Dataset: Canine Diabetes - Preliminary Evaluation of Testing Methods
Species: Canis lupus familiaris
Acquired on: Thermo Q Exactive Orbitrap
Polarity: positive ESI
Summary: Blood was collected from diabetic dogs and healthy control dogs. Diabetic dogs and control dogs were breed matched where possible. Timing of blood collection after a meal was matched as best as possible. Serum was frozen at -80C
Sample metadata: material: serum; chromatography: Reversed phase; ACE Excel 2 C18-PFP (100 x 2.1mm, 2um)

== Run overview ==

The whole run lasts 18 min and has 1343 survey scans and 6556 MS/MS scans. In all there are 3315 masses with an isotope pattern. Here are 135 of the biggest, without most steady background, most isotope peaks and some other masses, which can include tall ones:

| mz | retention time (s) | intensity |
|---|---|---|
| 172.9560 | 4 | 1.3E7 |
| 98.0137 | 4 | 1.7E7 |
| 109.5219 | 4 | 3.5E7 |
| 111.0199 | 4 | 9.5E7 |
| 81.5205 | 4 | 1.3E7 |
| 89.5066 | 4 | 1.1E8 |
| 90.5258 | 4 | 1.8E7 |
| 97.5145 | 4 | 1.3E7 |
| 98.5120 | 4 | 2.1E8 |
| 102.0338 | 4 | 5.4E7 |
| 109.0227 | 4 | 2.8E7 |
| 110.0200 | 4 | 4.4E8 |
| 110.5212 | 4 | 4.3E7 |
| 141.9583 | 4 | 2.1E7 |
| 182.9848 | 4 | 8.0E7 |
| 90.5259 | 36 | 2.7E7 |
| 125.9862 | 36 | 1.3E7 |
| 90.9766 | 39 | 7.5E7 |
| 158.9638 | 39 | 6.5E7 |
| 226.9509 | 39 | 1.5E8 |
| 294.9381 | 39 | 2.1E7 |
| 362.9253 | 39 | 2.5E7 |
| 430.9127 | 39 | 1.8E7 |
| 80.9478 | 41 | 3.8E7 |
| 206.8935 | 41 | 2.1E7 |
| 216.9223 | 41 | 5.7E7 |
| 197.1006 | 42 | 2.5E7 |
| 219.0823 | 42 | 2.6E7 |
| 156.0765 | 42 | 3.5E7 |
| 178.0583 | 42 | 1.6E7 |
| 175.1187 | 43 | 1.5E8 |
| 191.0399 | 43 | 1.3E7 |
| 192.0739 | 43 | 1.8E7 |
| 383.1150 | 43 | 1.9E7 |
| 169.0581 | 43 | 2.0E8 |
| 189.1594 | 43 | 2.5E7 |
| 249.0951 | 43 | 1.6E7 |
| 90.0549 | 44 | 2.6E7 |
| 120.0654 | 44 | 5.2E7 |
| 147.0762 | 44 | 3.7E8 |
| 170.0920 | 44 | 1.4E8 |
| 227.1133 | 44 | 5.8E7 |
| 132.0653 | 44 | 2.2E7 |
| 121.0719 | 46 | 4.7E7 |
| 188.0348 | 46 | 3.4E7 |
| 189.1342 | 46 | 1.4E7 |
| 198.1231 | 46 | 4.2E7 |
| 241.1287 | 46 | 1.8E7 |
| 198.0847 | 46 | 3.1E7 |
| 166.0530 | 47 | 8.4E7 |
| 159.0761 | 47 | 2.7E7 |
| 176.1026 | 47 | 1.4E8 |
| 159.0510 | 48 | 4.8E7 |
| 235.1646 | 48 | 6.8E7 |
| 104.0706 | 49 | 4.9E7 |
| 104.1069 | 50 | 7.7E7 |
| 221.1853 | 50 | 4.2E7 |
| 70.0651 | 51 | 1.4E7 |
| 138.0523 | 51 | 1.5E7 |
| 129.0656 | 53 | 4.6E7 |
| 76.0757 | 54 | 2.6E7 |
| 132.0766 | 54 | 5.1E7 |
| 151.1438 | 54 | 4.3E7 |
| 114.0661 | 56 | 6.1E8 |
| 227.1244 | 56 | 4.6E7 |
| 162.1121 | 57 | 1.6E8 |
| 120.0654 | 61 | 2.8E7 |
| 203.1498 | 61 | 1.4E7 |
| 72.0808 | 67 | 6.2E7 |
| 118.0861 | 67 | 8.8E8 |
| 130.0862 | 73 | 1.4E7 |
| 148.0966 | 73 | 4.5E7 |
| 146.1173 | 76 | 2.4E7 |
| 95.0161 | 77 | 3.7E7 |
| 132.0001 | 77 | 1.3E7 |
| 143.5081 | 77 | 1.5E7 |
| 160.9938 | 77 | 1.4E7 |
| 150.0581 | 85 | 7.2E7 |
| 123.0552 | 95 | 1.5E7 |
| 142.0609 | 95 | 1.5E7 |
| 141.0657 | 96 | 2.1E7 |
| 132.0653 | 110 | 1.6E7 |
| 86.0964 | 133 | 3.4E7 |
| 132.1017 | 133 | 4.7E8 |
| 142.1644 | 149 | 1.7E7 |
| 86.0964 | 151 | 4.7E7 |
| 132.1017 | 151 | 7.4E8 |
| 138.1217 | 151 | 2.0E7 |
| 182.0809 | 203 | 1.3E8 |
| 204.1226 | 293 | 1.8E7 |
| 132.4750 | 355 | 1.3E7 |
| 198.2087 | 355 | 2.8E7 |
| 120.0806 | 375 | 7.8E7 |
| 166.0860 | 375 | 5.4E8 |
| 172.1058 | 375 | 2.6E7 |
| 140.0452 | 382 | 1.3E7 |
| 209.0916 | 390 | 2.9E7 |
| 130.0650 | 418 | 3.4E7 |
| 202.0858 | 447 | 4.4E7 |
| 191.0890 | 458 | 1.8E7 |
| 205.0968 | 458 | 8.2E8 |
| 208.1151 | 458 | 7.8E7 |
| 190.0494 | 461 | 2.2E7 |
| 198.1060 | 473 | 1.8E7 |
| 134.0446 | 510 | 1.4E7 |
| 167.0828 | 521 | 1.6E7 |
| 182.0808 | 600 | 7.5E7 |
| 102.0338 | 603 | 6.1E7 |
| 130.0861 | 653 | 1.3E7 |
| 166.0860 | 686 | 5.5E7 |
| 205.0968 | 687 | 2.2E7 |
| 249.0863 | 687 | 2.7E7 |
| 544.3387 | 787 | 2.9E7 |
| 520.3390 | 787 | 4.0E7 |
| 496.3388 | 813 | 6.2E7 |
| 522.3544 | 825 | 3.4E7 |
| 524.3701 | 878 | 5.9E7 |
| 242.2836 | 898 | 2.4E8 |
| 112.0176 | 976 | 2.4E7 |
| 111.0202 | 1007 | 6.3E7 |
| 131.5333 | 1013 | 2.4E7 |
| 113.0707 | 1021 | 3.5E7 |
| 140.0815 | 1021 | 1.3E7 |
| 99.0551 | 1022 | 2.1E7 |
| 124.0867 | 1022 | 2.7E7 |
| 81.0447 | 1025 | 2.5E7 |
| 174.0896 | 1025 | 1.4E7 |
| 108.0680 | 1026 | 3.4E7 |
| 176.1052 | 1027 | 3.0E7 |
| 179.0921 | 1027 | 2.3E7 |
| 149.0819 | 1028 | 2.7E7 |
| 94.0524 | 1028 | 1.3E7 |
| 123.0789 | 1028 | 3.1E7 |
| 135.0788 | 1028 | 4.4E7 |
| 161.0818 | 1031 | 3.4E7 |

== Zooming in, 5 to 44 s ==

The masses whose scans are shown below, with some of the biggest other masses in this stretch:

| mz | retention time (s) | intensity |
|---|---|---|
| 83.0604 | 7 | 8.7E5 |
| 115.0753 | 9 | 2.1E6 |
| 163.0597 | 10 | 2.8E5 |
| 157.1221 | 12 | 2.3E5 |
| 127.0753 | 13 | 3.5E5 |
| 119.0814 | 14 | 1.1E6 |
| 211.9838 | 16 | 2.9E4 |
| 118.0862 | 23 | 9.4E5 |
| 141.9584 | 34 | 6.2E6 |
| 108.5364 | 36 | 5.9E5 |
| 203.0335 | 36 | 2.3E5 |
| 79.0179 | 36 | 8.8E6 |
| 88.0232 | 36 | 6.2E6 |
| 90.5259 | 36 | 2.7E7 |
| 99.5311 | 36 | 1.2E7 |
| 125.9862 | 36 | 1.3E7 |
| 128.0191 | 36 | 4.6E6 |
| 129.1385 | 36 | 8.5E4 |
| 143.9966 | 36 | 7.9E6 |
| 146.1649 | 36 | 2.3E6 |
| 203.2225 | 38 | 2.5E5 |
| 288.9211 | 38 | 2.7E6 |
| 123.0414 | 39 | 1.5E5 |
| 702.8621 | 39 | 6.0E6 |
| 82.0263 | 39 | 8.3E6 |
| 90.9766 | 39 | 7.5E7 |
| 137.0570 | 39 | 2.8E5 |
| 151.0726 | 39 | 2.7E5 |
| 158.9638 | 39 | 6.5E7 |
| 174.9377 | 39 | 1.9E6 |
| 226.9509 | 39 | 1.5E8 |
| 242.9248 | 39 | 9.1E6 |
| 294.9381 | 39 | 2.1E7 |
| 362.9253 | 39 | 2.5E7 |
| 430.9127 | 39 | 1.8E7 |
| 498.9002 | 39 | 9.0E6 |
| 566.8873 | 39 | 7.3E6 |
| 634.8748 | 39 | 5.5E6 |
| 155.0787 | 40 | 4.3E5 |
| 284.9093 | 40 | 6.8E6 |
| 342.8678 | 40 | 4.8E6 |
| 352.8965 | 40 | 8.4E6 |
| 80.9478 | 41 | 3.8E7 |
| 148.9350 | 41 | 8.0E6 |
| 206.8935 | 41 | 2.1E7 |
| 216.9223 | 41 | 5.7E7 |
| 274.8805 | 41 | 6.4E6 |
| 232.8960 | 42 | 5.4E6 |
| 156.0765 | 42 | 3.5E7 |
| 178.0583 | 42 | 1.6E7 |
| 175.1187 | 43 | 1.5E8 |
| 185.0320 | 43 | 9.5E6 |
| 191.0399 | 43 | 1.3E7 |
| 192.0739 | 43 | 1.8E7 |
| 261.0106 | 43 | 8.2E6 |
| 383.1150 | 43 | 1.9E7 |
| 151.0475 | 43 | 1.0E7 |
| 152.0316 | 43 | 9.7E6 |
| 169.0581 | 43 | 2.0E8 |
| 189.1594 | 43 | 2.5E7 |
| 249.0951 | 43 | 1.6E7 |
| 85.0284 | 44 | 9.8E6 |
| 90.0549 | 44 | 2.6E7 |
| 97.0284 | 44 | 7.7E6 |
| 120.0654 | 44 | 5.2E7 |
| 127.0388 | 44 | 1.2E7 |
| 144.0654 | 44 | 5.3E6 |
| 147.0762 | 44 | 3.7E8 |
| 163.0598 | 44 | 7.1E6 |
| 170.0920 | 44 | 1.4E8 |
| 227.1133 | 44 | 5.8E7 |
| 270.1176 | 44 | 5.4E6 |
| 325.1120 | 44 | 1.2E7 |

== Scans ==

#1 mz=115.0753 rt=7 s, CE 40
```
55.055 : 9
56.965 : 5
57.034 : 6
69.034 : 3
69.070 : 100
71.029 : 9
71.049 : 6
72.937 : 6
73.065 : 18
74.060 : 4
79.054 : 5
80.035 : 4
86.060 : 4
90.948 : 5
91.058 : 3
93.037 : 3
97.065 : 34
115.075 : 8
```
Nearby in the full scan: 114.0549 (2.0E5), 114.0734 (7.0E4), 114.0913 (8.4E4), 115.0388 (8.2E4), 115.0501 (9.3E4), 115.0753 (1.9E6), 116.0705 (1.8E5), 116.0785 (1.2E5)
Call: Likely formula C6H10O2 ([M+H]+, ion C6H11O2+). Likely class: Lactones.
Fragment ions: 115.075: precursor | 97.065: C6H9O+ (H2O lost) | 79.054: C6H7+ (2 H2O lost) | 73.065: C4H9O+ (C2H2O lost) | 71.049: C4H7O+ (C2H4O lost) | 69.070: C5H9+ (CH2O2 lost) | 57.034: C3H5O+ (C3H6O lost) | 55.055: C4H7+ (C2H4O2 lost)

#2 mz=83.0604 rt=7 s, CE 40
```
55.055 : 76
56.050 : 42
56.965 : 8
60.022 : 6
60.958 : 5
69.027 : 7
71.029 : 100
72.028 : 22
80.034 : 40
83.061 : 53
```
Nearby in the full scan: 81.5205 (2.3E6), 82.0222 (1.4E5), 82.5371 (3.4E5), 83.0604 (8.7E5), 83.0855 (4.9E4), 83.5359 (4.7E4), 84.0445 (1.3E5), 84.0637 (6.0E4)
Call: Likely formula C4H6N2 ([M+H]+, ion C4H7N2+).

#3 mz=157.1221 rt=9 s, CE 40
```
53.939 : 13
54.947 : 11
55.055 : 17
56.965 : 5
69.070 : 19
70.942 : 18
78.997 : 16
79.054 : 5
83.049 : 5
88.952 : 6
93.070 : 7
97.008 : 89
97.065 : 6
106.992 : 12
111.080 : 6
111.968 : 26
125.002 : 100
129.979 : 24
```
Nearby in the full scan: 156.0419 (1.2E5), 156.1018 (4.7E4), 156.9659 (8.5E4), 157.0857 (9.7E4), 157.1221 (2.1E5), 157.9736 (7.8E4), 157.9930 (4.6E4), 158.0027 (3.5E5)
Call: Ion formula probably C9H17O2+. Some main peaks are unassigned, so the spectrum may be mixed. The spectrum may be mixed.

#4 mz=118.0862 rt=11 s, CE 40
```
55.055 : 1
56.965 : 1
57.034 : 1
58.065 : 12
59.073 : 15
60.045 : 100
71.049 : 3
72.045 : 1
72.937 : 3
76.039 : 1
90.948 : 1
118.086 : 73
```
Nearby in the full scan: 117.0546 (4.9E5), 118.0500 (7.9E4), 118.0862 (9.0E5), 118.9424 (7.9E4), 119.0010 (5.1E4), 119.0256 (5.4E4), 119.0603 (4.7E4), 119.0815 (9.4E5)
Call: The ion is C5H12NO2+.
Fragment ions: 118.086: precursor | 60.045: C2H6NO+ (C3H6O lost) | 58.065: C3H8N+ (C2H4O2 lost)

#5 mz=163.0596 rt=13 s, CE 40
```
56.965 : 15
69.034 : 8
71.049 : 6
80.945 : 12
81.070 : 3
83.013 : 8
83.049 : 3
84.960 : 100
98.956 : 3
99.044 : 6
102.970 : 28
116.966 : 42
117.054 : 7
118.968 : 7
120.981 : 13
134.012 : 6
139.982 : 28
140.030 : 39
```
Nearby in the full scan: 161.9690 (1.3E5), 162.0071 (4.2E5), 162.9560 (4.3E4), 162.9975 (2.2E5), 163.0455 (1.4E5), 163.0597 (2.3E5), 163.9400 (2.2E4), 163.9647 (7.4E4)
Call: Ion formula probably C6H11O5+. Some main peaks are unassigned, so the spectrum may be mixed. The spectrum may be mixed.

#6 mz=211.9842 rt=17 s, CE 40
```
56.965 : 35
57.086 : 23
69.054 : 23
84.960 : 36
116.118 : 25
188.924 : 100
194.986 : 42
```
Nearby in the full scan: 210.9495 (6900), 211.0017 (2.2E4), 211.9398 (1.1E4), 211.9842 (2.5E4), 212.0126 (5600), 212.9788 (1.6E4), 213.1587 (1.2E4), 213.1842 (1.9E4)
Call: Likely inorganic or metal-containing ion.

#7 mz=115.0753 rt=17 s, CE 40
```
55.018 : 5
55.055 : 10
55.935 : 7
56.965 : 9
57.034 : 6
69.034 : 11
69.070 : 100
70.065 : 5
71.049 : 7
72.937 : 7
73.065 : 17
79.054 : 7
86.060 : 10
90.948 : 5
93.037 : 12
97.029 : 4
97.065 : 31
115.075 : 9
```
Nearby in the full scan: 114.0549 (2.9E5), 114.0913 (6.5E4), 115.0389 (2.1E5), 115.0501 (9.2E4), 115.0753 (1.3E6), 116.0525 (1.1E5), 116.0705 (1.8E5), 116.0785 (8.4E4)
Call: Likely formula C6H10O2 ([M+H]+, ion C6H11O2+). Likely class: Lactones.
Chance of each structure for C6H10O2 [M+H]+: 5-Hexanolide, CC1CCCC(=O)O1 8% | Caprolactone, O=C1CCCCCO1 7% | something else 85%
Fragment ions: 115.075: precursor | 97.065: C6H9O+ (H2O lost) | 79.054: C6H7+ (2 H2O lost) | 73.065: C4H9O+ (C2H2O lost) | 71.049: C4H7O+ (C2H4O lost) | 69.070: C5H9+ (CH2O2 lost) | 69.034: C4H5O+ (C2H6O lost) | 57.034: C3H5O+ (C3H6O lost) | 55.055: C4H7+ (C2H4O2 lost) | 55.018: C3H3O+ (C3H8O lost)

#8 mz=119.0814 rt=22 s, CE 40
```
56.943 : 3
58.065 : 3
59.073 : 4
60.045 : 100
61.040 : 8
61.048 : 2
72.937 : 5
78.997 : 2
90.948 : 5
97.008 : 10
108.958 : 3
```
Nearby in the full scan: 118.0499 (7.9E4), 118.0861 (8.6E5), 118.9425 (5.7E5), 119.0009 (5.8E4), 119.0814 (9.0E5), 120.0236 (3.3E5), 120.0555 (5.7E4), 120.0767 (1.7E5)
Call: The ion is C4H11N2O2+.
Fragment ions: 60.045: C2H6NO+ (C2H5NO lost)

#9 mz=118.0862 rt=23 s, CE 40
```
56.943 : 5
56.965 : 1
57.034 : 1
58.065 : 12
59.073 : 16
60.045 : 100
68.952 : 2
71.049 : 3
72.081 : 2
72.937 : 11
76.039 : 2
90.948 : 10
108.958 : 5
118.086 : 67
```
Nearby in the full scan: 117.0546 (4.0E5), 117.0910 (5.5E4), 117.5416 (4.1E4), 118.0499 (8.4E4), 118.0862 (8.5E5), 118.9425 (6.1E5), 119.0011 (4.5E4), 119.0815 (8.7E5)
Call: The ion is C5H12NO2+.
Fragment ions: 118.086: precursor | 60.045: C2H6NO+ (C3H6O lost) | 58.065: C3H8N+ (C2H4O2 lost)

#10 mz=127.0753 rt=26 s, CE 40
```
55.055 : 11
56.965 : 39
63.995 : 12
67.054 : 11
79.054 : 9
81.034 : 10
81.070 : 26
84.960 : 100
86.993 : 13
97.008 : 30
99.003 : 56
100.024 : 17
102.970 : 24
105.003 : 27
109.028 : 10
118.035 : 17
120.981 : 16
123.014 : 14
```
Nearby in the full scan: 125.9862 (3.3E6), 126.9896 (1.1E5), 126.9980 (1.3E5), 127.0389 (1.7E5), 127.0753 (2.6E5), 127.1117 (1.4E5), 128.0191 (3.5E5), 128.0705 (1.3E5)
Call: Ion formula probably C7H11O2+. This scan alone may not settle the call. Some main peaks are unassigned, so the spectrum may be mixed. The spectrum may be mixed.

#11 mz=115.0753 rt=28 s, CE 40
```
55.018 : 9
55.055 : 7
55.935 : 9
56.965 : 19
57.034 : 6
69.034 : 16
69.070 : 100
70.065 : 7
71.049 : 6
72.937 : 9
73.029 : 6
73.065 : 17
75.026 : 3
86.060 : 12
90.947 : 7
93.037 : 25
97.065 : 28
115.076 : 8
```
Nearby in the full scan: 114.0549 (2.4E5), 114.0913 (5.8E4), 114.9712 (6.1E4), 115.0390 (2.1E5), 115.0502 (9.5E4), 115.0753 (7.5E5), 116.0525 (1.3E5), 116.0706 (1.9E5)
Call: Likely formula C6H10O2 ([M+H]+, ion C6H11O2+). Likely class: Lactones.
Chance of each structure for C6H10O2 [M+H]+: 5-Hexanolide, CC1CCCC(=O)O1 8% | Caprolactone, O=C1CCCCCO1 7% | something else 85%
Fragment ions: 115.076: precursor | 97.065: C6H9O+ (H2O lost) | 73.065: C4H9O+ (C2H2O lost) | 73.029: C3H5O2+ (C3H6 lost) | 71.049: C4H7O+ (C2H4O lost) | 69.070: C5H9+ (CH2O2 lost) | 69.034: C4H5O+ (C2H6O lost) | 57.034: C3H5O+ (C3H6O lost) | 55.055: C4H7+ (C2H4O2 lost) | 55.018: C3H3O+ (C3H8O lost)

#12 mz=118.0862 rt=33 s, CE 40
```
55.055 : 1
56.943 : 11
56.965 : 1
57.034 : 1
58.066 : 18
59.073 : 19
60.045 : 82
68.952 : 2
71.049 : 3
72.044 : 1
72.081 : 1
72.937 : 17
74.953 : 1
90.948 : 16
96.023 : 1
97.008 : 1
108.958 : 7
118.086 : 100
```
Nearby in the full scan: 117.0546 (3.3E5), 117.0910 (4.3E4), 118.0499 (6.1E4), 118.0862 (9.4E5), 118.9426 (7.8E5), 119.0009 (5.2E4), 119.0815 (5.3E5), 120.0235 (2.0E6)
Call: The ion is C5H12NO2+.
Fragment ions: 118.086: precursor | 60.045: C2H6NO+ (C3H6O lost) | 58.066: C3H8N+ (C2H4O2 lost)

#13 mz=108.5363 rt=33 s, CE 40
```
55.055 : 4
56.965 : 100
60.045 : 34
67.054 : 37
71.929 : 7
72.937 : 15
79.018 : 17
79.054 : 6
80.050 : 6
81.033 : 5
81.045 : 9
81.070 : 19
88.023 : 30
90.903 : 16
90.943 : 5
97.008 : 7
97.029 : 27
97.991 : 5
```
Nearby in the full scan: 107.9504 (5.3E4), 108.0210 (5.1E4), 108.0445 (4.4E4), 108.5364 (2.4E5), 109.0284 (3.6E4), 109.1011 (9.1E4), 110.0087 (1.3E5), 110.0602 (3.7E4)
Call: Not annotated. The spectrum may be mixed.

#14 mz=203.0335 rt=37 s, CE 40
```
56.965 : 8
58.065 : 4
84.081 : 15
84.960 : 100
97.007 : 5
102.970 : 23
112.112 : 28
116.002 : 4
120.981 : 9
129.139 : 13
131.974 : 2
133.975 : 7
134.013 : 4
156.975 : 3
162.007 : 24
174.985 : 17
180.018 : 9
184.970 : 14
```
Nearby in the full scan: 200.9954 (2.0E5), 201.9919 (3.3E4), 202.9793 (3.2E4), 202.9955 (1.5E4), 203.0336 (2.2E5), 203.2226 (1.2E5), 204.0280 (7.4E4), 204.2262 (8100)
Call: Reads as calcium adduct ion (CaC5H11N2O4+). This scan alone may not settle the call.

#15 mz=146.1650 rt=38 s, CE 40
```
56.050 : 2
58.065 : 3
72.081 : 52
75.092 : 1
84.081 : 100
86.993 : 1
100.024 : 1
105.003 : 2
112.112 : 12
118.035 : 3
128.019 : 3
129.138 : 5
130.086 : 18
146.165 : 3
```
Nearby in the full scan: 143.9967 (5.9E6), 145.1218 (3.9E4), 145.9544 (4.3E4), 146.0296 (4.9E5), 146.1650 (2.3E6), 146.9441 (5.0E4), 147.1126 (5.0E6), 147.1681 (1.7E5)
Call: [M+H]+ of C7H19N3: spermidine, NCCCCNCCCN. Some main peaks are unassigned, so the spectrum may be mixed.

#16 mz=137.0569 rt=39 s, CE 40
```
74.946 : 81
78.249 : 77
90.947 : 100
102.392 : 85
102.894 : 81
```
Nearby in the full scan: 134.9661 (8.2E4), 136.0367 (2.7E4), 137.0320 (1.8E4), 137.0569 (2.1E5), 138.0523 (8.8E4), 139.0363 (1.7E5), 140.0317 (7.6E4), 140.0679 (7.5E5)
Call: The ion is C6H10NaO2+. Another ion of the same compound would help confirm this. Some main peaks are unassigned, so the spectrum may be mixed.

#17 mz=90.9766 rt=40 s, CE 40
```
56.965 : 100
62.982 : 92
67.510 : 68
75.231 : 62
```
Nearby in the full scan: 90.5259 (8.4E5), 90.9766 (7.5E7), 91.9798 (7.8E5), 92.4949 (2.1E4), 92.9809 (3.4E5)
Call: Likely salt cluster ion. This scan alone may not settle the call.

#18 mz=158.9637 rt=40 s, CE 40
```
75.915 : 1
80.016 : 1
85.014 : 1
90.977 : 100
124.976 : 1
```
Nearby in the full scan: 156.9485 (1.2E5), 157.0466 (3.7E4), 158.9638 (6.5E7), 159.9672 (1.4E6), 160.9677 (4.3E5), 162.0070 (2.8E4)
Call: Likely salt cluster ion.

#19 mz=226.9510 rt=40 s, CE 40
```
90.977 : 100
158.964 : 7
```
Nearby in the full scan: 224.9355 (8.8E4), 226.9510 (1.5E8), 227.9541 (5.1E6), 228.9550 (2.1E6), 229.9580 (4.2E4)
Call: Likely salt cluster ion.

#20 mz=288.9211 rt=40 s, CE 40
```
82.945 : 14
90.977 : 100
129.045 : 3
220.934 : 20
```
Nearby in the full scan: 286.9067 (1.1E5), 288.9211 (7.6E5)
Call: Likely inorganic or metal-containing ion.

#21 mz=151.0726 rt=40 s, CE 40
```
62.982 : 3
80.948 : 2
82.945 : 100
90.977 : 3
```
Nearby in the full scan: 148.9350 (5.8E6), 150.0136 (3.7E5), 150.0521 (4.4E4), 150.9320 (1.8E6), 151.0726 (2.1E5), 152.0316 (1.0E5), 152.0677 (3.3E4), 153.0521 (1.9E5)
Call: The ion is C7H12NaO2+. Another ion of the same compound would help confirm this. Some main peaks are unassigned, so the spectrum may be mixed. The spectrum may be mixed.

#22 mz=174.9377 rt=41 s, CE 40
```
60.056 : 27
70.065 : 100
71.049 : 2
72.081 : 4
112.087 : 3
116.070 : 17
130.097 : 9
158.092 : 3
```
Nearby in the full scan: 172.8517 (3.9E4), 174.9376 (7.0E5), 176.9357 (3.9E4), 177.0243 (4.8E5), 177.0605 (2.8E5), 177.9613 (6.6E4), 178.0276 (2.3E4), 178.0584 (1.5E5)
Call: Unassigned.

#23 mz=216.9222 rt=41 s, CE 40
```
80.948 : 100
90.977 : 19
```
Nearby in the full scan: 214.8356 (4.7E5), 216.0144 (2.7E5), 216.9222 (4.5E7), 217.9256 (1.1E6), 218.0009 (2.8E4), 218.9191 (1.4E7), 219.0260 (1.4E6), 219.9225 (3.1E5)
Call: Reads as salt cluster ion (C2O2ClF3Na3+).

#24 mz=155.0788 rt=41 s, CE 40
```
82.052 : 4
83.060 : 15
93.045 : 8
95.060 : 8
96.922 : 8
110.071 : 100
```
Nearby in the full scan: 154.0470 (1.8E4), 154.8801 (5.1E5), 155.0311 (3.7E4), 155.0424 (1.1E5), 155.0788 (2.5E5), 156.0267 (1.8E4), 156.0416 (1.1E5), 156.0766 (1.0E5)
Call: Ion formula probably C5H12N2NaO2+. The spectrum may be mixed.

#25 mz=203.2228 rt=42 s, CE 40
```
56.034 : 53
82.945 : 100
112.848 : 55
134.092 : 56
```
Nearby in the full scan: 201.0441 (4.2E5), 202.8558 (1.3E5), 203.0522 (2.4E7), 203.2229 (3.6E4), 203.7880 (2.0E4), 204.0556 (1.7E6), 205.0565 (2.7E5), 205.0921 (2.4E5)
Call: Ion formula probably C10H27N4+. The spectrum may be mixed.

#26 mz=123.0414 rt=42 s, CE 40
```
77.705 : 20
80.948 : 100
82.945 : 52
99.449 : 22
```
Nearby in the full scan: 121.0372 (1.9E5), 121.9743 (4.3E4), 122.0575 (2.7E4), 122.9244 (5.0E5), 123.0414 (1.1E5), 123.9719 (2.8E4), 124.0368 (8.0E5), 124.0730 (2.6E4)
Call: Ion formula probably C5H8NaO2+. Another ion of the same compound would help confirm this. Some main peaks are unassigned, so the spectrum may be mixed. The spectrum may be mixed.

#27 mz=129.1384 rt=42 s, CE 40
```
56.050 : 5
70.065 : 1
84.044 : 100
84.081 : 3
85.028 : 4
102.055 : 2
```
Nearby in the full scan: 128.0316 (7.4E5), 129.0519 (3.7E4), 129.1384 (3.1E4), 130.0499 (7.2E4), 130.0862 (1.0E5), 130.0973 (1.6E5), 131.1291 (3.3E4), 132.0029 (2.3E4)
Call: Comes out with scan 15, and together they fit one molecule, C7H19N3, as [M+H]+ there and [M+H-NH3]+ here. So this ion is probably C7H17N2+.

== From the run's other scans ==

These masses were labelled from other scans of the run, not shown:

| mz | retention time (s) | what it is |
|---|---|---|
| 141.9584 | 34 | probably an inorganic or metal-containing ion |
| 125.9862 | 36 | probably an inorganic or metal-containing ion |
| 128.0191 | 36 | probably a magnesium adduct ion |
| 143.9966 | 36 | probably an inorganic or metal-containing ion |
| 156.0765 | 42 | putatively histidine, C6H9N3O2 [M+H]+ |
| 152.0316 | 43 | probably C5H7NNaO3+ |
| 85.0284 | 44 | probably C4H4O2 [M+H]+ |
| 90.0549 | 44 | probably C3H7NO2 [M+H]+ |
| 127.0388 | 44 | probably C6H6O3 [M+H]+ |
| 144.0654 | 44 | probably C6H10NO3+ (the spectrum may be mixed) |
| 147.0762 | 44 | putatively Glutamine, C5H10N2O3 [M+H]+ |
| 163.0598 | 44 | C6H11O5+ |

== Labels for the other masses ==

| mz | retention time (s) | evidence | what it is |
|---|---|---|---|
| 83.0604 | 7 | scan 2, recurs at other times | probably C4H6N2 [M+H]+ (perhaps background, or a peak's tail) |
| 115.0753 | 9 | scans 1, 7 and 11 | probably C6H10O2 [M+H]+ |
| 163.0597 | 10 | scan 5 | tentatively C6H11O5+ (the spectrum may be mixed) |
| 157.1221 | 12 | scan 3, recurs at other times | tentatively C9H17O2+ (the spectrum may be mixed) (perhaps background, or a peak's tail) |
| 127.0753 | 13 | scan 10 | tentatively C7H11O2+ (the spectrum may be mixed) |
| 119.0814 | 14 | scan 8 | C4H11N2O2+ |
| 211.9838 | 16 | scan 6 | probably an inorganic or metal-containing ion |
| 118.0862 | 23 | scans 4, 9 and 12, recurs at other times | C5H12NO2+ (perhaps background, or a peak's tail) |
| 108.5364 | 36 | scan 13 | unknown |
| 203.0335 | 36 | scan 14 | probably a calcium adduct ion |
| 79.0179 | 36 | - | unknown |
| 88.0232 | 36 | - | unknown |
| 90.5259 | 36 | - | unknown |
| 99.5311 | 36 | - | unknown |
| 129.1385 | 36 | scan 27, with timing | probably [M+H-NH3]+ of the molecule that gives 146.1649 (likely spermidine) |
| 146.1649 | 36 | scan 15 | likely spermidine, C7H19N3 [M+H]+ (the spectrum may be mixed) |
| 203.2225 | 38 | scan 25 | tentatively C10H27N4+ (the spectrum may be mixed) |
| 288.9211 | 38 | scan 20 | probably an inorganic or metal-containing ion |
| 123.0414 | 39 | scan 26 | tentatively C5H8NaO2+ (the spectrum may be mixed) |
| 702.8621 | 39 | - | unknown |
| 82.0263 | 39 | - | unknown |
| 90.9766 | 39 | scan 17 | probably a salt cluster ion |
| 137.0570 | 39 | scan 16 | probably C6H10NaO2+ (the spectrum may be mixed) |
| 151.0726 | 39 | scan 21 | probably C7H12NaO2+ (the spectrum may be mixed) |
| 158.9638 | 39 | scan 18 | probably a salt cluster ion |
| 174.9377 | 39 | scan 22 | unknown |
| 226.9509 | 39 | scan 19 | probably a salt cluster ion |
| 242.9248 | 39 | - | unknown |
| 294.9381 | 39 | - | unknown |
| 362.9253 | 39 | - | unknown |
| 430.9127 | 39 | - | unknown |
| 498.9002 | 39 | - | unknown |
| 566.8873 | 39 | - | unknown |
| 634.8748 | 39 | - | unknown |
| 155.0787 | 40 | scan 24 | tentatively C5H12N2NaO2+ (the spectrum may be mixed) |
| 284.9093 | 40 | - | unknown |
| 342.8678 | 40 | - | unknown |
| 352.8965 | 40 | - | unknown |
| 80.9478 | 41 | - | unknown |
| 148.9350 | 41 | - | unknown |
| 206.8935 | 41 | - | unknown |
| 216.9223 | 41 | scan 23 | probably a salt cluster ion |
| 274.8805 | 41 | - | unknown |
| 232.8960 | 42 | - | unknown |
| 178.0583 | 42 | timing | probably [M+Na]+ of the molecule that gives 156.0765 (putatively histidine) |
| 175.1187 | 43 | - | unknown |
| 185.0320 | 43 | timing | probably [M+K]+ of the molecule that gives 147.0762 (putatively Glutamine) |
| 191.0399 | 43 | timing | probably [M+2Na-H]+ of the molecule that gives 147.0762 (putatively Glutamine) |
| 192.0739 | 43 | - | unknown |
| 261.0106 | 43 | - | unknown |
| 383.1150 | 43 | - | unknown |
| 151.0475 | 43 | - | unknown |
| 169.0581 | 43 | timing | probably [M+Na]+ of the molecule that gives 147.0762 (putatively Glutamine) |
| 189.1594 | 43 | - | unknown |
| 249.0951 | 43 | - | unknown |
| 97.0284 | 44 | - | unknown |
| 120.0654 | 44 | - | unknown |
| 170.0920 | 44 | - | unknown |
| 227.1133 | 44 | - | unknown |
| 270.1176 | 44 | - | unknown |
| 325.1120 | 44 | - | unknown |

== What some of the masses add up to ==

- At 36 s, 2 masses probably come from one molecule, likely spermidine (C7H19N3): 146.1649 [M+H]+ and 129.1385 [M+H-NH3]+.
- At 42 s, 2 masses probably come from one molecule, putatively histidine (C6H9N3O2): 156.0765 [M+H]+ and 178.0583 [M+Na]+.
- At 44 s, 4 masses probably come from one molecule, putatively Glutamine (C5H10N2O3): 147.0762 [M+H]+, 169.0581 [M+Na]+, 185.0320 [M+K]+ and 191.0399 [M+2Na-H]+.